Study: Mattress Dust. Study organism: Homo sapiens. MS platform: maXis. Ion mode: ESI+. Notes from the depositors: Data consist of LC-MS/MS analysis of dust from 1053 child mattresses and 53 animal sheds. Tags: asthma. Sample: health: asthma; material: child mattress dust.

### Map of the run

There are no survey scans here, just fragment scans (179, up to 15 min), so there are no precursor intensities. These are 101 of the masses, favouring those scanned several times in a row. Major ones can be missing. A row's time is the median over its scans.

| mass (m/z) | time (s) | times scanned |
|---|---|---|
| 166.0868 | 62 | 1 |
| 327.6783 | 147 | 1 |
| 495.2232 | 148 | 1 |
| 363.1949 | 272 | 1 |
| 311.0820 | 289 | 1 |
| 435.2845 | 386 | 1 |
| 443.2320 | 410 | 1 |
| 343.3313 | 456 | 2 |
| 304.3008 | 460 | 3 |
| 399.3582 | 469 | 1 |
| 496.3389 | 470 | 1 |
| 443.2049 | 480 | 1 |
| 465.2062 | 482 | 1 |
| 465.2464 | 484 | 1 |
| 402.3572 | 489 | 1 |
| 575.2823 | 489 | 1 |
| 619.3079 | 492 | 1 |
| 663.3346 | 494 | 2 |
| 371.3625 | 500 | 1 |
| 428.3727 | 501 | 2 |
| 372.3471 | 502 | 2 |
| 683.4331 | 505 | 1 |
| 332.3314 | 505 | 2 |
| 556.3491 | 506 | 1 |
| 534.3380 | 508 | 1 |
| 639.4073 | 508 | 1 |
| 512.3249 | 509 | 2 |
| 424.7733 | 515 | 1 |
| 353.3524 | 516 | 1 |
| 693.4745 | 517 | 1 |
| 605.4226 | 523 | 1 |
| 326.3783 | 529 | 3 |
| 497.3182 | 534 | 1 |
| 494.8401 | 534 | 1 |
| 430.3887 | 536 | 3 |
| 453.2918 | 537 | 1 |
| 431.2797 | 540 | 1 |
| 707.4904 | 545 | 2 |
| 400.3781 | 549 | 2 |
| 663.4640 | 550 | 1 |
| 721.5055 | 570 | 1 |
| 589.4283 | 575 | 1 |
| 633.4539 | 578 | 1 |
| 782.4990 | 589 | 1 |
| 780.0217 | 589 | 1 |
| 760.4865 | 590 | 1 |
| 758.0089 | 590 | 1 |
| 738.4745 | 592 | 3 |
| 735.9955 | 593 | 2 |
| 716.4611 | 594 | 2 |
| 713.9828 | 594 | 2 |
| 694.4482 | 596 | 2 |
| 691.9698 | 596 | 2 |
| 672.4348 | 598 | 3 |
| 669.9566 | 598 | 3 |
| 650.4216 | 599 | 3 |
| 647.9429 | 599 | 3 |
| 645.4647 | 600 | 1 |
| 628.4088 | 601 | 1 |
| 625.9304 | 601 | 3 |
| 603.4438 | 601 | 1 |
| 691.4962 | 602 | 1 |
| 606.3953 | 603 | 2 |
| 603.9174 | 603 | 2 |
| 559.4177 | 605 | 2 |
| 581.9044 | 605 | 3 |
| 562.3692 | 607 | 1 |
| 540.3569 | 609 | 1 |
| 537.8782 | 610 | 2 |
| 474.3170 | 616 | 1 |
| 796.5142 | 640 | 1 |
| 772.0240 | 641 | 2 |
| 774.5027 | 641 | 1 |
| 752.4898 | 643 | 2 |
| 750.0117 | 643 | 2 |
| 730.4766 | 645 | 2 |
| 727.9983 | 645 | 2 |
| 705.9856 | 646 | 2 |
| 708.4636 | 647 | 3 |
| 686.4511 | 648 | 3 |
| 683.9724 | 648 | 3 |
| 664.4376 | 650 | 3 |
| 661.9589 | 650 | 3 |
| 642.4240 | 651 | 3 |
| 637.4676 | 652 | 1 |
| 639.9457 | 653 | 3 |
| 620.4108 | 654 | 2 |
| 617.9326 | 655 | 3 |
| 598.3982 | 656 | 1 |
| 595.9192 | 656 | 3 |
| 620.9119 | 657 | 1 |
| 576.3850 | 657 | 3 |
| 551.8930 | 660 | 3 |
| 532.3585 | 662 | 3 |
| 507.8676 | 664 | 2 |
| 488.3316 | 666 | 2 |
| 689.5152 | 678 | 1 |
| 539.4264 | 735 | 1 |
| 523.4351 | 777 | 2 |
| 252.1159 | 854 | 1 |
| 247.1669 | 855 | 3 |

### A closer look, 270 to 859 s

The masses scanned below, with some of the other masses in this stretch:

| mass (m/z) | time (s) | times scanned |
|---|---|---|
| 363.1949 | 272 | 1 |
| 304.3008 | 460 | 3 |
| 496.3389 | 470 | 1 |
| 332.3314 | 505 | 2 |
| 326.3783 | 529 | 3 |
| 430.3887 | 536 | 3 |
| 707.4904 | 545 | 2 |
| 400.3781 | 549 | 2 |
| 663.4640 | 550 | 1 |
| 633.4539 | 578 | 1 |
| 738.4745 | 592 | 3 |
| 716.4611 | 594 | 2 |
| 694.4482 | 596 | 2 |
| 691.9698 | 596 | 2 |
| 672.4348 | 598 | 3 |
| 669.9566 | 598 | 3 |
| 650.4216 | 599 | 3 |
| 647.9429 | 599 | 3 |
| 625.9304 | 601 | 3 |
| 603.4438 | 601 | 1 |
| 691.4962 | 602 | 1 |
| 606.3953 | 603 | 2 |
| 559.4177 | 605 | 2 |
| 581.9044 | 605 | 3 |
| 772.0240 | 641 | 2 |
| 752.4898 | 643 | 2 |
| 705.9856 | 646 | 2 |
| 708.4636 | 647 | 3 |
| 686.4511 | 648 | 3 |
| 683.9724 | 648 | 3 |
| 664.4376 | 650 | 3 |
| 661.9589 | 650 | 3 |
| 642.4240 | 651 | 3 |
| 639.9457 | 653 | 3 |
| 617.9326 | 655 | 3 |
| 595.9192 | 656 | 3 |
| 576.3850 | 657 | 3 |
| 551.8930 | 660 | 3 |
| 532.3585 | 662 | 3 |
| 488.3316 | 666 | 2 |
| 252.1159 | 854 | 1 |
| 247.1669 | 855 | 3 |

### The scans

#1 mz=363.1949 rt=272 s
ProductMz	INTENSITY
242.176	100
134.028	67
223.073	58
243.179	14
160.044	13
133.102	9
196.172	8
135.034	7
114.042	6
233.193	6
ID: Likely formula C16H30N2O5S ([M+H]+, ion C16H31N2O5S+). Class: Carboxylic acids and derivatives.
Peaks:
134.028 = C4H8NO2S+
160.044 = C6H10NO2S+
196.172 = C12H22NO+ (C4H9NO4S lost)
223.073 = C7H15N2O4S+ (C9H16O lost)
233.193 = C13H29OS+ (C3H2N2O4 lost)
242.176 = C13H24NO3+ (C3H7NO2S lost)
Possible structures for C16H30N2O5S [M+H]+ (probability):
CCCCCCCCC(=O)NC(CCSCC(N)C(=O)O)C(=O)O (in silico) (15%)
not listed (85%)

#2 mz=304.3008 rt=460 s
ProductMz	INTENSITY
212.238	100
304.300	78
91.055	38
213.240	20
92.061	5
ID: Benzododecinium, CCCCCCCCCCCC[N+](C)(C)Cc1ccccc1 or a close isomer (C21H38N, [M]+). Class: Benzene and substituted derivatives.
Peaks:
91.055 = C7H7+
212.238 = C14H30N+ (C7H8 lost)
304.300 = precursor

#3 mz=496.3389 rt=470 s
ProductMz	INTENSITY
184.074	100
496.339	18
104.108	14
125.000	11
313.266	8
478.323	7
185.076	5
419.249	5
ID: lysophosphatidylcholine; LPC 16:0; C24H50NO7P; [M+H]+.
Peaks:
104.108 = C5H14NO+
125.000 = C2H6O4P+
478.323 = C24H49NO6P+ (H2O lost)
496.339 = precursor

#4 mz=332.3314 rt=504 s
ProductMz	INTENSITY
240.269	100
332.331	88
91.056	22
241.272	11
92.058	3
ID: Benzyl-dimethyl-tetradecylammonium, CCCCCCCCCCCCCC[N+](C)(C)Cc1ccccc1 or a close isomer (C23H42N, [M]+). Class: Benzene and substituted derivatives.
Peaks:
91.056 = C7H7+
240.269 = C16H34N+ (C7H8 lost)
332.331 = precursor

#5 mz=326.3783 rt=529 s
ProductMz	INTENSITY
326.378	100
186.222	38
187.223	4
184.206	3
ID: Didecyl-dimethylammonium, CCCCCCCCCC[N+](C)(C)CCCCCCCCCC or a close isomer (C22H48N, [M]+). Class: Organonitrogen compounds.
Peaks:
184.206 = C12H26N+ (C10H22 lost)
186.222 = C12H28N+ (C10H20 lost)
326.378 = precursor

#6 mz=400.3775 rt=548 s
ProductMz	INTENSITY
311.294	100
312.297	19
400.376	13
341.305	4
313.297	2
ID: Tentatively 2-hydroxyethyl-dimethyl-(2-octadecanoyloxyethyl)azanium, CCCCCCCCCCCCCCCCCC(=O)OCC[N+](C)(C)CCO or a related isomer (C24H50NO3, [M]+).
Peaks:
311.294 = C20H39O2+ (C4H11NO lost)
400.376 = precursor

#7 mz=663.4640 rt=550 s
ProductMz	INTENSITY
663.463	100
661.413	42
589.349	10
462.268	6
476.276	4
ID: Tentative composition C33H68NaO11+. This ion alone may not settle the call.

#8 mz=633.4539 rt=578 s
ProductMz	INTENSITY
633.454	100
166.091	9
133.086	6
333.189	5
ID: Likely formula C32H66O10 ([M+Na]+, ion C32H66NaO10+). Class: Organooxygen compounds. This ion alone may not settle the call.

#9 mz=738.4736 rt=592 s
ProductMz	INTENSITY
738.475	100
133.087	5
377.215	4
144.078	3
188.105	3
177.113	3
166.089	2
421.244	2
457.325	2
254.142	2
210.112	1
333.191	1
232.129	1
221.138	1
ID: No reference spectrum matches. Formula candidates: C40H69NO9P+ 0.22.

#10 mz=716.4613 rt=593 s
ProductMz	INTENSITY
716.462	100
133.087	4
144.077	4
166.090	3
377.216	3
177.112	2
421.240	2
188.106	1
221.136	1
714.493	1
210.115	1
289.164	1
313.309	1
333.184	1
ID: Tentative composition C34H70NO12S+. This scan alone may not settle the call.
Peaks:
210.115 = C8H20NO3S+
313.309 = C20H41O2+
716.462 = precursor

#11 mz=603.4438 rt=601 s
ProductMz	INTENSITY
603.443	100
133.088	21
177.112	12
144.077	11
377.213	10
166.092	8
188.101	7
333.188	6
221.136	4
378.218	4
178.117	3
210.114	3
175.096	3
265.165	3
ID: Likely formula C31H64O9 ([M+Na]+, ion C31H64NaO9+).
Peaks:
175.096 = C8H15O4+
265.165 = C12H25O6+
377.213 = C16H34NaO8+
603.443 = precursor
Possible structures for C31H64O9 [M+Na]+ (probability):
CCCCCCCCCCCCCCCOCCOCCOCCOCCOCCOCCOCCOCCO (28%)
CCCCCCCCCCCCCOCCOCCOCCOCCOCCOCCOCCOCCOCC (16%)
CCCCCCCCCCCCOCC(C)OCC(C)OCC(C)OCCOCCOCCOCCOCCO (4%)
not listed (52%)

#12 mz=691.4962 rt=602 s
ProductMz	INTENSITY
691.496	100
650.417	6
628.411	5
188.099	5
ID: Tentative composition C35H72NaO11+. This scan alone may not settle the call.

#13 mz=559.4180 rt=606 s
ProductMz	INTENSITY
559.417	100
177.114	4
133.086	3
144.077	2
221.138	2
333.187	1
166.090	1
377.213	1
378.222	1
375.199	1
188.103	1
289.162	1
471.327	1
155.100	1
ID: Likely formula C29H60O8 ([M+Na]+, ion C29H60NaO8+). Class: Organooxygen compounds.
Peaks:
375.199 = C16H32NaO8+ (C13H28 lost)
377.213 = C16H34NaO8+ (C13H26 lost)
471.327 = C24H48NaO7+ (C5H12O lost)
559.417 = precursor
Possible structures for C29H60O8 [M+Na]+ (probability):
CCCCCCCCCCCCCOCCOCCOCCOCCOCCOCCOCCOCC (36%)
CCCCCCCCCCCCCCCOCCOCCOCCOCCOCCOCCOCCO (15%)
CCCCCCCCCCCCOCCOCCOCCOCCOCCCCCOCCOCCO (4%)
not listed (45%)

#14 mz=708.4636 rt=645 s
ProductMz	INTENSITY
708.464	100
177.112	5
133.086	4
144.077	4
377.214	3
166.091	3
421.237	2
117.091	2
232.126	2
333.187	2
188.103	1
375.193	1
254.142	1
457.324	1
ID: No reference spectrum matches. Formula candidates: C39H67NO8P+ 0.11.

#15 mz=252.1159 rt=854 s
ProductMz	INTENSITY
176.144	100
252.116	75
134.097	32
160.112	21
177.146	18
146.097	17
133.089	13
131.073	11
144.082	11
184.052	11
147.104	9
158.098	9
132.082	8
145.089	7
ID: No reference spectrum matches. Formula candidates: C12H18N3OS+ 0.40. Losses from the precursor: C5H8 to 184.052.

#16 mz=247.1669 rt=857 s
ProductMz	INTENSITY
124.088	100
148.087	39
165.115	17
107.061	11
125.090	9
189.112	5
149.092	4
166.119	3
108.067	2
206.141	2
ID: Tentative composition C12H19N6+.
Peaks:
107.061 = C6H7N2+ (C6H12N4 lost)
124.088 = C6H10N3+ (C6H9N3 lost)
148.087 = C8H10N3+ (C4H9N3 lost)
165.115 = C8H13N4+ (C4H6N2 lost)
189.112 = C10H13N4+ (C2H6N2 lost)

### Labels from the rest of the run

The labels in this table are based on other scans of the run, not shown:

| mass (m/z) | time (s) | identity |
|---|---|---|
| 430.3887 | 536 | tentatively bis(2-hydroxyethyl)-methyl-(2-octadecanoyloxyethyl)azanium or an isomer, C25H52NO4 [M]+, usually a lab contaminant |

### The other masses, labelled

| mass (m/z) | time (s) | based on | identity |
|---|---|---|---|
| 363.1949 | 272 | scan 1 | probably C16H30N2O5S [M+H]+ |
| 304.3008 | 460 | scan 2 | Benzododecinium or an isomer, C21H38N [M]+, usually a lab contaminant |
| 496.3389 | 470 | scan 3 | LPC 16:0, C24H50NO7P [M+H]+ |
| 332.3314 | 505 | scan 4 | Benzyl-dimethyl-tetradecylammonium or an isomer, C23H42N [M]+, usually a lab contaminant |
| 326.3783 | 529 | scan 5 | Didecyl-dimethylammonium or an isomer, C22H48N [M]+, usually a lab contaminant |
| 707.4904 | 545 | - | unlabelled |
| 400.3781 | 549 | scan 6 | tentatively 2-hydroxyethyl-dimethyl-(2-octadecanoyloxyethyl)azanium or an isomer, C24H50NO3 [M]+, usually a lab contaminant |
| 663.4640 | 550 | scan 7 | tentatively C33H68NaO11+ |
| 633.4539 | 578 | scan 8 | probably C32H66O10 [M+Na]+ |
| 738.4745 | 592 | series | likely an ethoxylated polymer, in a series with steps of C2H4O |
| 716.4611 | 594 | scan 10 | tentatively C34H70NO12S+, in a PEG-type series, so probably a contaminant |
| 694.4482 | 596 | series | likely an ethoxylated polymer, in a series with steps of C2H4O |
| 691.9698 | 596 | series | likely an ethoxylated polymer, in a series with steps of C2H4O |
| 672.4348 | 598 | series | likely an ethoxylated polymer, in a series with steps of C2H4O |
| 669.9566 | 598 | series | likely an ethoxylated polymer, in a series with steps of C2H4O |
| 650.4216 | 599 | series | likely an ethoxylated polymer, in a series with steps of C2H4O |
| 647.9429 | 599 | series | likely an ethoxylated polymer, in a series with steps of C2H4O |
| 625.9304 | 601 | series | likely an ethoxylated polymer, in a series with steps of C2H4O |
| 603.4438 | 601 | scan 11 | probably C31H64O9 [M+Na]+ |
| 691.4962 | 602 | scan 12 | tentatively C35H72NaO11+ |
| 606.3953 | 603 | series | likely an ethoxylated polymer, in a series with steps of C2H4O |
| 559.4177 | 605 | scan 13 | probably C29H60O8 [M+Na]+ |
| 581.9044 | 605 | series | likely an ethoxylated polymer, in a series with steps of C2H4O |
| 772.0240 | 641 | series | likely an ethoxylated polymer, in a series with steps of C2H4O |
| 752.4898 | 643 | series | likely an ethoxylated polymer, in a series with steps of C2H4O |
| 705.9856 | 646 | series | likely an ethoxylated polymer, in a series with steps of C2H4O |
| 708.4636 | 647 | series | likely an ethoxylated polymer, in a series with steps of C2H4O |
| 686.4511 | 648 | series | likely an ethoxylated polymer, in a series with steps of C2H4O |
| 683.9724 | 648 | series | likely an ethoxylated polymer, in a series with steps of C2H4O |
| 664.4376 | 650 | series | likely an ethoxylated polymer, in a series with steps of C2H4O |
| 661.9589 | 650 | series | likely an ethoxylated polymer, in a series with steps of C2H4O |
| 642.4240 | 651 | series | likely an ethoxylated polymer, in a series with steps of C2H4O |
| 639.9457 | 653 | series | likely an ethoxylated polymer, in a series with steps of C2H4O |
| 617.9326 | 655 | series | likely an ethoxylated polymer, in a series with steps of C2H4O |
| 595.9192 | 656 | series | likely an ethoxylated polymer, in a series with steps of C2H4O |
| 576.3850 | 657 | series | likely an ethoxylated polymer, in a series with steps of C2H4O |
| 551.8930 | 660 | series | likely an ethoxylated polymer, in a series with steps of C2H4O |
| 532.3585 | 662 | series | likely an ethoxylated polymer, in a series with steps of C2H4O |
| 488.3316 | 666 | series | likely an ethoxylated polymer, in a series with steps of C2H4O |
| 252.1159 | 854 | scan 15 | unlabelled |
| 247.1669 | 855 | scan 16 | tentatively C12H19N6+ |